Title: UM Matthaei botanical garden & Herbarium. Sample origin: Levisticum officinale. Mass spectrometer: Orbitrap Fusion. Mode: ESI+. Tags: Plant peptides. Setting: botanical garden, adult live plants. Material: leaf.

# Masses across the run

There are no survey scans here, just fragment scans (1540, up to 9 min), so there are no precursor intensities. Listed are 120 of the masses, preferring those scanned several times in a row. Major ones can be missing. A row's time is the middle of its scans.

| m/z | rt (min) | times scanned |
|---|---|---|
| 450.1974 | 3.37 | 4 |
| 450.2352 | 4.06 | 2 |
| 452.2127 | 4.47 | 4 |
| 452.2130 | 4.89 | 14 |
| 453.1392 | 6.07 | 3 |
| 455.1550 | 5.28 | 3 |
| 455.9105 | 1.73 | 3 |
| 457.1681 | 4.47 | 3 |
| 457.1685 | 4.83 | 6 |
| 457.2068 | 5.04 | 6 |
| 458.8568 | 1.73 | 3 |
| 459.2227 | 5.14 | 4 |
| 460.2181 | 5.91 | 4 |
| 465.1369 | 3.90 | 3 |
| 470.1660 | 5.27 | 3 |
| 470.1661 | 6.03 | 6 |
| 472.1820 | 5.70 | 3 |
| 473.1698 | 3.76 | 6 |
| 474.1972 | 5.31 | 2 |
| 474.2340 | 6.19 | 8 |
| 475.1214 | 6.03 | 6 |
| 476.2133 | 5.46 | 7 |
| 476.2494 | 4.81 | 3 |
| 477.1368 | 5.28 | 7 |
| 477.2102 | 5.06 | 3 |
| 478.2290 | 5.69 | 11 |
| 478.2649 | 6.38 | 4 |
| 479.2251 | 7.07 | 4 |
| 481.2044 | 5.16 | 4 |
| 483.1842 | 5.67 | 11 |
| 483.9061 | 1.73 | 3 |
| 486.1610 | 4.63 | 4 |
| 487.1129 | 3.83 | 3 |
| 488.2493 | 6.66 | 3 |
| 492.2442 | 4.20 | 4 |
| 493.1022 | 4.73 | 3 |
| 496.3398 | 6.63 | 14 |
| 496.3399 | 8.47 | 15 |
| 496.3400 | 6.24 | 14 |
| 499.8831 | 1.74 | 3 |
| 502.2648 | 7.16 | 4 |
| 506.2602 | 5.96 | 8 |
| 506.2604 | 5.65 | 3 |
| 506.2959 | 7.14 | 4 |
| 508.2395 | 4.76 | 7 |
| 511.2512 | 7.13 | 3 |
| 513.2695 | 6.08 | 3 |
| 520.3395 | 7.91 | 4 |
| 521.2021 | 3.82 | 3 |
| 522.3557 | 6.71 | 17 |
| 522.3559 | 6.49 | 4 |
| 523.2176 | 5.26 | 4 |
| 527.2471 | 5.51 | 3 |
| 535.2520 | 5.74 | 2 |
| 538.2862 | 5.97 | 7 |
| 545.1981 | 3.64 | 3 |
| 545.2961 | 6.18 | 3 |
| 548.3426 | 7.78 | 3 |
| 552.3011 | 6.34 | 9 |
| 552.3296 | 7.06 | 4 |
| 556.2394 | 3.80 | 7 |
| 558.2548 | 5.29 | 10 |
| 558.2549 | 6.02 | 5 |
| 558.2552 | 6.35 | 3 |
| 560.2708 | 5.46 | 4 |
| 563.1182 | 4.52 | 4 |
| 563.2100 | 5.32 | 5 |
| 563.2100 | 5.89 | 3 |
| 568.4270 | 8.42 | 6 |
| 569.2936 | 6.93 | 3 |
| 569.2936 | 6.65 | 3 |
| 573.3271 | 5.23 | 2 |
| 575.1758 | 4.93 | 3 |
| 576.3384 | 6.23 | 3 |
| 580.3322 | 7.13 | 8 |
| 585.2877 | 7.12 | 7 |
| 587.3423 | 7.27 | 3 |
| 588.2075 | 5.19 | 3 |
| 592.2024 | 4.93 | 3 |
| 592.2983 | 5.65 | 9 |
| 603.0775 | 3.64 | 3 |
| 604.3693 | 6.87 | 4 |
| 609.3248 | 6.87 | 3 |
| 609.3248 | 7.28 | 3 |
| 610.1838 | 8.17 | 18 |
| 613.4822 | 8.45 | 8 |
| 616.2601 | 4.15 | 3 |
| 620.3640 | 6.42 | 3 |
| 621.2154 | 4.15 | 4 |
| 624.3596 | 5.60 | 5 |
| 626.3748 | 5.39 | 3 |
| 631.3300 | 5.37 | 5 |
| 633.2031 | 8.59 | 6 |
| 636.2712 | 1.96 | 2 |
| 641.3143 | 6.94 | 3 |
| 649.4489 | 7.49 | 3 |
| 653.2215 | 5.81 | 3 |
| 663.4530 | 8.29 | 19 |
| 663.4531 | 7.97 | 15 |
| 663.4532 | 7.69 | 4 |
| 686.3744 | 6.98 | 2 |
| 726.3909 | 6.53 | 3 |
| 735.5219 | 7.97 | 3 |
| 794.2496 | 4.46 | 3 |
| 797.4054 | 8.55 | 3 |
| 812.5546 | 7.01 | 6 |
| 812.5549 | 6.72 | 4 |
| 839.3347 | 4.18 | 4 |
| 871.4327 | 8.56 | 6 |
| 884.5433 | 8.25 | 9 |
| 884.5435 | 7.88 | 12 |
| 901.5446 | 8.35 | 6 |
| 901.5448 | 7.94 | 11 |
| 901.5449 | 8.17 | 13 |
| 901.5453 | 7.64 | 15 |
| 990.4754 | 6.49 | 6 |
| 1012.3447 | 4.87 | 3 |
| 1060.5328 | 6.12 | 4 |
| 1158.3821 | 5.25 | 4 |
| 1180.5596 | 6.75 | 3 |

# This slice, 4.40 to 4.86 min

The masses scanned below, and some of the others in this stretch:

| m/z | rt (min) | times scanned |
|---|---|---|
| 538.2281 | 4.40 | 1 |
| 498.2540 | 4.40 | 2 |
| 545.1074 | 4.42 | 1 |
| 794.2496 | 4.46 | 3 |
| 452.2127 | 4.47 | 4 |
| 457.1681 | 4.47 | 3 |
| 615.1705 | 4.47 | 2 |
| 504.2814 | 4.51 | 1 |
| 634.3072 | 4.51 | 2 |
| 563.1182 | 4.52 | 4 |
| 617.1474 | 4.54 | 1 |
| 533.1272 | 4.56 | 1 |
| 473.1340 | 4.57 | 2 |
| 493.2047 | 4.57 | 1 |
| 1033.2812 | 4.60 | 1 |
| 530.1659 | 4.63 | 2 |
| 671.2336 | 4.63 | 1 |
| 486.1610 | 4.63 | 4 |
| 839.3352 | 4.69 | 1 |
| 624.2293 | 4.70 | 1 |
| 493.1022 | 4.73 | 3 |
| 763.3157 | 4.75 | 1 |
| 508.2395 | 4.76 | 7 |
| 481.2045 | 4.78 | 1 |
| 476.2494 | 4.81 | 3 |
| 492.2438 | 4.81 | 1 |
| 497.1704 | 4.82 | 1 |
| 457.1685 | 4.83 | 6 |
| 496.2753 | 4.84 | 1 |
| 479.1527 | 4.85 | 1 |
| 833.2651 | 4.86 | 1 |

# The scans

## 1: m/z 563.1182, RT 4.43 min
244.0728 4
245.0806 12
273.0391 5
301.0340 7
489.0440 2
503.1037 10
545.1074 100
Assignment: Ion C29H23O12+, likely [M+H]+ of C29H22O12; structure open. (p = 0.89).
Fragment ions:
- 245.0806 C14H13O4+
- 273.0391 C14H9O6+
- 301.0340 C15H9O7+
- 545.1074 C29H21O11+ (loss of H2O)

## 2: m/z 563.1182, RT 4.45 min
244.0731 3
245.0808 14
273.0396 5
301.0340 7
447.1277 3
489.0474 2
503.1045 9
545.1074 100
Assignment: Ion C29H23O12+, likely [M+H]+ of C29H22O12; structure open. (p = 0.89).
Fragment ions:
- 245.0808 C14H13O4+
- 273.0396 C14H9O6+
- 301.0340 C15H9O7+
- 545.1074 C29H21O11+ (loss of H2O)

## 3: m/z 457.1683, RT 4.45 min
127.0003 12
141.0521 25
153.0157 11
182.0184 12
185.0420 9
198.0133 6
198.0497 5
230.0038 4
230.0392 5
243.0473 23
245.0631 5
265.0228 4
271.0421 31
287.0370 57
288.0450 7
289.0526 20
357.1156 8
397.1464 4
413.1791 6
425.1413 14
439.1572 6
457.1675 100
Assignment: Ion C19H30NaO11+, likely [M+Na]+ of C19H30O11; structure open. (p = 0.88).
Fragment ions:
- 127.0003 C3H4NaO4+
- 141.0521 C5H10NaO3+
- 153.0157 C5H6NaO4+
- 185.0420 C6H10NaO5+
- 243.0473 C8H12NaO7+
- 245.0631 C8H14NaO7+
- 271.0421 C9H12NaO8+
- 287.0370 C9H12NaO9+
- 289.0526 C9H14NaO9+
- 357.1156 C14H22NaO9+
- 397.1464 C17H26NaO9+ (loss of C2H4O2)
- 413.1791 C18H30NaO9+ (loss of CO2)
- 425.1413 C18H26NaO10+ (loss of CH4O)
- 439.1572 C19H28NaO10+ (loss of H2O)
- 457.1675 precursor

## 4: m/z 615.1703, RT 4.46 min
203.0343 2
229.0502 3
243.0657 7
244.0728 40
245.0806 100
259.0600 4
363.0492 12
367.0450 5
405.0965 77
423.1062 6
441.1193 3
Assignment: Ranked ion formulas (unconfirmed): C30H31O14+ 0.90. Top candidate: [M+H]+ of C30H30O14. If C30H31O14+: fragment formulas: 405.0965 C23H17O7+, 367.0450 C19H11O8+, 363.0492 C20H11O7+, 245.0806 C14H13O4+, 243.0657 C14H11O4+. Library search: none.

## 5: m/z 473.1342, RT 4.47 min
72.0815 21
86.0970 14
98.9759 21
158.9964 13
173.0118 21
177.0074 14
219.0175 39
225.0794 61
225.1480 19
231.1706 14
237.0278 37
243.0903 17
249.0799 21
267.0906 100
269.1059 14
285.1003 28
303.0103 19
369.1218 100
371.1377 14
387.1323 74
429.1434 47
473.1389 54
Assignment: Small ions: 86.0970 C5H12N+, 72.0815 C4H10N+. No formula scored well. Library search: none.

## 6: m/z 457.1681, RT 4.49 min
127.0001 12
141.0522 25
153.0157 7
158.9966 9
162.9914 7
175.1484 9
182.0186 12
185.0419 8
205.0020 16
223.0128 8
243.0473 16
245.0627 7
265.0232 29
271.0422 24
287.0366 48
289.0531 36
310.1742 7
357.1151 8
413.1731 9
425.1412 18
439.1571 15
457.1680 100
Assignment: Mass differences fit H2O to 439.1571, CH4O to 425.1412. No formula scored well. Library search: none.

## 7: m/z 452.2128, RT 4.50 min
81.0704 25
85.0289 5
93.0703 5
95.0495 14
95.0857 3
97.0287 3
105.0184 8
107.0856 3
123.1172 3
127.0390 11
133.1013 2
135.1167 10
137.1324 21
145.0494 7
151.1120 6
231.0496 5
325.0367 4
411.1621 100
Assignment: Appears at about the same time as scan 3, and the two masses fit one molecule, C19H30O11, as [M+Na]+ there and [M+NH4]+ here. The ion is then C19H34NO11+.

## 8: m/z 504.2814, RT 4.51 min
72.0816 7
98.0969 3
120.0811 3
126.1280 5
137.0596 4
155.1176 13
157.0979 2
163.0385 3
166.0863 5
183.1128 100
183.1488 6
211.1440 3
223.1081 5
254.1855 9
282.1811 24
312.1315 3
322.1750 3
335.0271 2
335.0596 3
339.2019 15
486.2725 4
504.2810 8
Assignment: Tentative composition C25H38N5O6+. (p = 0.86).
Fragment ions:
- 72.0816 C4H10N+
- 126.1280 C8H16N+
- 155.1176 C8H15N2O+
- 166.0863 C9H12NO2+
- 183.1128 C9H15N2O2+
- 183.1488 C10H19N2O+
- 223.1081 C11H15N2O3+
- 282.1811 C14H24N3O3+
- 339.2019 C16H27N4O4+
- 504.2810 precursor
Structure candidates for C25H39N5O7 [M+H-H2O]+, most likely first:
- 0.11 CC(C)C(NC(=O)C(N)CCC(=O)O)C(=O)NC(CCCCN)C(=O)NC(Cc1ccccc1)C(=O)O
- 0.89 other

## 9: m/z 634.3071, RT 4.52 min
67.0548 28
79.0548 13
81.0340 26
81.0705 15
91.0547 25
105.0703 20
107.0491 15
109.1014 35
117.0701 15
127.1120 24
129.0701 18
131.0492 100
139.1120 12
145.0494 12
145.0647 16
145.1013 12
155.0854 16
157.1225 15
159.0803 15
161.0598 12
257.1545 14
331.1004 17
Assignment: Ion C29H48NO14+, likely [M+NH4]+ of C29H44O14; structure open. (p = 0.99).
Fragment ions:
- 67.0548 C5H7+
- 79.0548 C6H7+
- 81.0340 C5H5O+
- 81.0705 C6H9+
- 91.0547 C7H7+
- 105.0703 C8H9+
- 107.0491 C7H7O+
- 109.1014 C8H13+
- 117.0701 C9H9+
- 127.1120 C8H15O+
- 129.0701 C10H9+
- 131.0492 C9H7O+
- 139.1120 C9H15O+
- 145.0494 C6H9O4+
- 145.0647 C10H9O+
- 145.1013 C11H13+
- 155.0854 C12H11+
- 157.1225 C9H17O2+
- 159.0803 C11H11O+
- 161.0598 C10H9O2+
- 257.1545 C17H21O2+
- 331.1004 C24H13NO+•

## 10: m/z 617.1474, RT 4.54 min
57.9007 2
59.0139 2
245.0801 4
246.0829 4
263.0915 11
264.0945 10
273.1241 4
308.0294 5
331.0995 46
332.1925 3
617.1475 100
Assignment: kaempferol-3-O-rutinoside, CC1OC(OCC2OC(Oc3c(-c4ccc(O)cc4)oc4cc(O)cc(O)c4c3=O)C(O)C(O)C2O)C(O)C(O)C1O or a close isomer (C27H30O15, [M+Na]+). (p = 0.97).
Fragment ions:
- 263.0915 C14H15O5+
- 264.0945 C21H12+•
- 308.0294 C15H9NaO6+•
- 331.0995 C12H20NaO9+
- 617.1475 precursor

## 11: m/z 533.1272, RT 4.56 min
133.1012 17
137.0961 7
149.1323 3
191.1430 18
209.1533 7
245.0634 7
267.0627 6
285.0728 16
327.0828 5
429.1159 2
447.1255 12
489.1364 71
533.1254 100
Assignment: Ion C23H26NaO13+, likely [M+Na]+ of C23H26O13; structure open. (p = 0.98).
Fragment ions:
- 133.1012 C10H13+
- 137.0961 C9H13O+
- 149.1323 C11H17+
- 191.1430 C13H19O+
- 209.1533 C13H21O2+
- 245.0634 C8H14NaO7+
- 267.0627 C14H12NaO4+
- 285.0728 C14H14NaO5+
- 447.1255 C20H24NaO10+ (loss of C3H2O3)
- 489.1364 C22H26NaO11+ (loss of CO2)
- 533.1254 precursor

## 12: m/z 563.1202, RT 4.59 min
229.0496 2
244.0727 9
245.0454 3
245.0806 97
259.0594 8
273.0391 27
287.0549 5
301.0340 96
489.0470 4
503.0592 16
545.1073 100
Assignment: Ion C29H23O12+, likely [M+H]+ of C29H22O12; structure open. (p = 0.84).
Fragment ions:
- 245.0806 C14H13O4+
- 273.0391 C14H9O6+
- 287.0549 C15H11O6+
- 301.0340 C15H9O7+
- 489.0470 C25H13O11+ (loss of C4H10O)
- 545.1073 C29H21O11+ (loss of H2O)

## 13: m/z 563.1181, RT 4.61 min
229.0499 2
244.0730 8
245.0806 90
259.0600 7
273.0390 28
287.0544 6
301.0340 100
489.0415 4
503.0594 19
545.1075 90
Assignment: Ion C29H23O12+, likely [M+H]+ of C29H22O12; structure open. (p = 0.84).
Fragment ions:
- 245.0806 C14H13O4+
- 259.0600 C14H11O5+
- 273.0390 C14H9O6+
- 287.0544 C15H11O6+
- 301.0340 C15H9O7+
- 545.1075 C29H21O11+ (loss of H2O)

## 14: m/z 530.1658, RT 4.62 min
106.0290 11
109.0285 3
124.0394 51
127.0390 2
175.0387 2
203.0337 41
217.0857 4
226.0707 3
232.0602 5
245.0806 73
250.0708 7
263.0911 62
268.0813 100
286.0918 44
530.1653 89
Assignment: Ranked ion formulas (unconfirmed): C26H28NO11+ 0.89. If C26H28NO11+: fragment formulas: 286.0918 C12H16NO7+, 268.0813 C12H14NO6+, 263.0911 C14H15O5+, 250.0708 C12H12NO5+, 245.0806 C14H13O4+, 232.0602 C12H10NO4+, 217.0857 C13H13O3+, 203.0337 C11H7O4+. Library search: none.

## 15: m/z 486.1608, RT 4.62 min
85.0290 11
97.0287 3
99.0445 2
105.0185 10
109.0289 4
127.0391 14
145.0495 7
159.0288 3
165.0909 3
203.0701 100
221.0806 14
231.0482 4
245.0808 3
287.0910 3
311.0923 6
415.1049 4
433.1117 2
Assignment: Ion C21H28NO12+, likely [M+NH4]+ of C21H24O12; structure open. (p = 0.98).
Fragment ions:
- 85.0290 C4H5O2+
- 105.0185 C3H5O4+
- 109.0289 C6H5O2+
- 127.0391 C6H7O3+
- 145.0495 C6H9O4+
- 203.0701 C12H11O3+
- 221.0806 C12H13O4+
- 311.0923 C18H15O5+

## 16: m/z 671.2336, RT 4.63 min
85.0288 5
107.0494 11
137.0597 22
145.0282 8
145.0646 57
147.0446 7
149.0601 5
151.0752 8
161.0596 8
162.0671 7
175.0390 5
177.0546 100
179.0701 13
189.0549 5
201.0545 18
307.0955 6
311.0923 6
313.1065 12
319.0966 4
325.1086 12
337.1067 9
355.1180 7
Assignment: Tentative composition C34H39O14+. (p = 0.61).
Fragment ions:
- 85.0288 C4H5O2+
- 107.0494 C7H7O+
- 137.0597 C8H9O2+
- 145.0282 C9H5O2+
- 145.0646 C10H9O+
- 147.0446 C9H7O2+
- 149.0601 C9H9O2+
- 151.0752 C9H11O2+
- 161.0596 C10H9O2+
- 175.0390 C10H7O3+
- 177.0546 C10H9O3+
- 179.0701 C10H11O3+
- 189.0549 C11H9O3+
- 201.0545 C12H9O3+
- 311.0923 C18H15O5+
- 313.1065 C18H17O5+
- 319.0966 C20H15O4+
- 325.1086 C19H17O5+
- 337.1067 C20H17O5+
- 355.1180 C20H19O6+

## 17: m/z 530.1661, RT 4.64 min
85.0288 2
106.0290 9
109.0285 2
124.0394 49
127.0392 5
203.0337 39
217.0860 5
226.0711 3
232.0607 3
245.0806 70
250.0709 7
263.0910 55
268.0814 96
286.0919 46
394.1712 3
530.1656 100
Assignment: Ranked ion formulas (unconfirmed): C26H28NO11+ 0.85. If C26H28NO11+: fragment formulas: 286.0919 C12H16NO7+, 268.0814 C12H14NO6+, 263.0910 C14H15O5+, 250.0709 C12H12NO5+, 245.0806 C14H13O4+, 217.0860 C13H13O3+, 203.0337 C11H7O4+, 127.0392 C6H7O3+. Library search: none.

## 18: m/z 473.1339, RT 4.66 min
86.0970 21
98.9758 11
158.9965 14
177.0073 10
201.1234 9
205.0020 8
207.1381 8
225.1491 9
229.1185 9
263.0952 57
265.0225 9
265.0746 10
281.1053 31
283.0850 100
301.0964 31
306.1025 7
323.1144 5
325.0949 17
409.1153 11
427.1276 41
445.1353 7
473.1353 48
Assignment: Small ions: 86.0970 C5H12N+. Commonly read as 86.0970 (leucine or isoleucine immonium), though other structures fit. Ranked ion formulas (unconfirmed): C18H25N4O9S+ 0.08. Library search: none.

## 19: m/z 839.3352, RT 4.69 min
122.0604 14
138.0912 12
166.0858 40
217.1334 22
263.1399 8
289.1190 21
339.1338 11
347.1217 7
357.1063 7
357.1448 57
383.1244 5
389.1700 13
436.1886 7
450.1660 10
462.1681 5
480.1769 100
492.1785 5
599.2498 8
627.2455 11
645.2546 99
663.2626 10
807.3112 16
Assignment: Ion C41H51N4O15+, likely [M+H]+ of C41H50N4O15; structure open. (p = 0.93).
Fragment ions:
- 122.0604 C7H8NO+
- 138.0912 C8H12NO+
- 166.0858 C9H12NO2+
- 217.1334 C13H17N2O+
- 263.1399 C14H19N2O3+
- 289.1190 C15H17N2O4+
- 339.1338 C19H19N2O4+
- 357.1448 C19H21N2O5+
- 383.1244 C20H19N2O6+
- 389.1700 C20H25N2O6+
- 450.1660 C24H24N3O6+
- 480.1769 C25H26N3O7+
- 807.3112 C40H47N4O14+ (loss of CH4O)
Structure candidates for C41H50N4O15 [M+H]+, most likely first:
- 0.11 Ep-PxB-2, COC(=O)C1C(=O)c2c([nH]c(Cc3[nH]c(C=O)c(C)c3CCOC3OC(CO)C(O)C(O)C3O)c2C)C1c1[nH]c(C=C2NC(=O)C(C(O)CO)=C2C)c(C)c1CCC(=O)O
- 0.89 other

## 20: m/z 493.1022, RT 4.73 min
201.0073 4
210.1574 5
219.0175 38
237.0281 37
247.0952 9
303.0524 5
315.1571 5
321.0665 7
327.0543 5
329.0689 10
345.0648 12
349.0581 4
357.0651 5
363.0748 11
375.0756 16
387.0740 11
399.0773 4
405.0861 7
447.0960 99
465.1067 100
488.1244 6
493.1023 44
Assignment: Mass differences fit CO to 465.1067, CH2O2 to 447.0960. No formula scored well. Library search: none.

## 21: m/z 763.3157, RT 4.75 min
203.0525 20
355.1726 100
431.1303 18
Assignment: Tentative composition C36H52NaO16+. (p = 0.80).
Fragment ions:
- 203.0525 C6H12NaO6+
- 355.1726 C16H28NaO7+
- 431.1303 C20H24NaO9+

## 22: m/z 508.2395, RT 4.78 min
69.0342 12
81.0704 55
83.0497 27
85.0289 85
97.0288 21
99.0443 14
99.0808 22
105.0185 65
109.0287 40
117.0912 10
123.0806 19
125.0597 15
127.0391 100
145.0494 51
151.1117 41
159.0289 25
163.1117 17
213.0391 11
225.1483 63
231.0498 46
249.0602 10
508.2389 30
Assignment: Ion C22H38NO12+, likely [M+NH4]+ of C22H34O12; structure open. (p = 0.93).
Fragment ions:
- 69.0342 C4H5O+
- 81.0704 C6H9+
- 83.0497 C5H7O+
- 85.0289 C4H5O2+
- 97.0288 C5H5O2+
- 99.0443 C5H7O2+
- 99.0808 C6H11O+
- 105.0185 C3H5O4+
- 109.0287 C6H5O2+
- 117.0912 C6H13O2+
- 123.0806 C8H11O+
- 125.0597 C7H9O2+
- 127.0391 C6H7O3+
- 145.0494 C6H9O4+
- 151.1117 C10H15O+
- 159.0289 C6H7O5+
- 163.1117 C11H15O+
- 213.0391 C9H9O6+
- 225.1483 C13H21O3+
- 231.0498 C9H11O7+
- 249.0602 C9H13O8+
- 508.2389 precursor

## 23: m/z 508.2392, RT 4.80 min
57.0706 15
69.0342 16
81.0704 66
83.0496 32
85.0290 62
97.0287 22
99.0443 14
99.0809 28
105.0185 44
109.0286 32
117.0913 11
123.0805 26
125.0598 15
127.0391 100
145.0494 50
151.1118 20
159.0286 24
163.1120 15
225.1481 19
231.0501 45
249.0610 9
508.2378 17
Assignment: Ion C22H38NO12+, likely [M+NH4]+ of C22H34O12; structure open. (p = 0.93).
Fragment ions:
- 57.0706 C4H9+
- 69.0342 C4H5O+
- 81.0704 C6H9+
- 83.0496 C5H7O+
- 85.0290 C4H5O2+
- 97.0287 C5H5O2+
- 99.0443 C5H7O2+
- 99.0809 C6H11O+
- 105.0185 C3H5O4+
- 109.0286 C6H5O2+
- 117.0913 C6H13O2+
- 123.0805 C8H11O+
- 125.0598 C7H9O2+
- 127.0391 C6H7O3+
- 145.0494 C6H9O4+
- 151.1118 C10H15O+
- 159.0286 C6H7O5+
- 163.1120 C11H15O+
- 225.1481 C13H21O3+
- 231.0501 C9H11O7+
- 249.0610 C9H13O8+
- 508.2378 precursor

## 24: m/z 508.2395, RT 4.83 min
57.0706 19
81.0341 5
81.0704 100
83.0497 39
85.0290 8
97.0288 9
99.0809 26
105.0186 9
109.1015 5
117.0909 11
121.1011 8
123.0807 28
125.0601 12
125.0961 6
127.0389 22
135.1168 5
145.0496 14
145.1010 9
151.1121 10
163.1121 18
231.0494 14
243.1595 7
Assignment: Ion C22H38NO12+, likely [M+NH4]+ of C22H34O12; structure open. (p = 0.92).
Fragment ions:
- 57.0706 C4H9+
- 81.0341 C5H5O+
- 81.0704 C6H9+
- 83.0497 C5H7O+
- 85.0290 C4H5O2+
- 97.0288 C5H5O2+
- 99.0809 C6H11O+
- 105.0186 C3H5O4+
- 109.1015 C8H13+
- 117.0909 C6H13O2+
- 121.1011 C9H13+
- 123.0807 C8H11O+
- 125.0601 C7H9O2+
- 125.0961 C8H13O+
- 127.0389 C6H7O3+
- 135.1168 C10H15+
- 145.0496 C6H9O4+
- 145.1010 C11H13+
- 151.1121 C10H15O+
- 163.1121 C11H15O+
- 231.0494 C9H11O7+
- 243.1595 C13H23O4+

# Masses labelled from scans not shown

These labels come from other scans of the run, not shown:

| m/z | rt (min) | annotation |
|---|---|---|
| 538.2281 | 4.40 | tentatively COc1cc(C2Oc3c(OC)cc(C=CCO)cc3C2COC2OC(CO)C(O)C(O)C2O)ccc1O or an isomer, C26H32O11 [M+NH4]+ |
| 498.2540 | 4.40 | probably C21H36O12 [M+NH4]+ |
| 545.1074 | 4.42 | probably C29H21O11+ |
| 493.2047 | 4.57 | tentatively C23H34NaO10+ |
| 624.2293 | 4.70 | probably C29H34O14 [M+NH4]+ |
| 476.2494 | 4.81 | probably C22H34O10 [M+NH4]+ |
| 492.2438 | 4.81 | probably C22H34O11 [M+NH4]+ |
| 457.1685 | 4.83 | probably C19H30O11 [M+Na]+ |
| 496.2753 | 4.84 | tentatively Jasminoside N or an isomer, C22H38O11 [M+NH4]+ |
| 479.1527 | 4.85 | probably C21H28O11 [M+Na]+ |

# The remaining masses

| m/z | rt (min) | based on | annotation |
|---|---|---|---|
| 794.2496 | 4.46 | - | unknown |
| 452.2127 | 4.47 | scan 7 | probably C19H30O11 [M+NH4]+ (the spectrum may be mixed) |
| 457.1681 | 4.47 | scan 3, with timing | probably [M+Na]+ of the molecule that gives 452.2127 (C19H30O11) |
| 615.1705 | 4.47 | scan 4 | unknown |
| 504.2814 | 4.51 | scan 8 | tentatively C25H38N5O6+ |
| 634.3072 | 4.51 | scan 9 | probably C29H44O14 [M+NH4]+ |
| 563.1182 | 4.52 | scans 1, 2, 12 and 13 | probably C29H22O12 [M+H]+ |
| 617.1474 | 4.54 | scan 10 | kaempferol-3-O-rutinoside or an isomer, C27H30O15 [M+Na]+ |
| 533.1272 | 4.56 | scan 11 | probably C23H26O13 [M+Na]+ |
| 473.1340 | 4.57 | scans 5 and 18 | unknown |
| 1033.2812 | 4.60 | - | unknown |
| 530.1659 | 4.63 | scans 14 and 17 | unknown |
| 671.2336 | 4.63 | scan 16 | tentatively C34H39O14+ |
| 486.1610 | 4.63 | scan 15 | probably C21H24O12 [M+NH4]+ |
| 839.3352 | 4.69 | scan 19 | probably C41H50N4O15 [M+H]+ |
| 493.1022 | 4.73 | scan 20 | unknown |
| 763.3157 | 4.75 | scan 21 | tentatively C36H52NaO16+ |
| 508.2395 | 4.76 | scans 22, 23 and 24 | probably C22H34O12 [M+NH4]+ |
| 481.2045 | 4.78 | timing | probably [M+Na]+ of the molecule that gives 476.2494 (C22H34O10) |
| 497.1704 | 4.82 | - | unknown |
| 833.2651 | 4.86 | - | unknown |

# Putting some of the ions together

- At 4.47 min, 2 masses probably come from one molecule, C19H30O11: 452.2127 [M+NH4]+ and 457.1681 [M+Na]+.
- At 4.81 min, 2 masses probably come from one molecule, C22H34O10: 476.2494 [M+NH4]+ and 481.2045 [M+Na]+.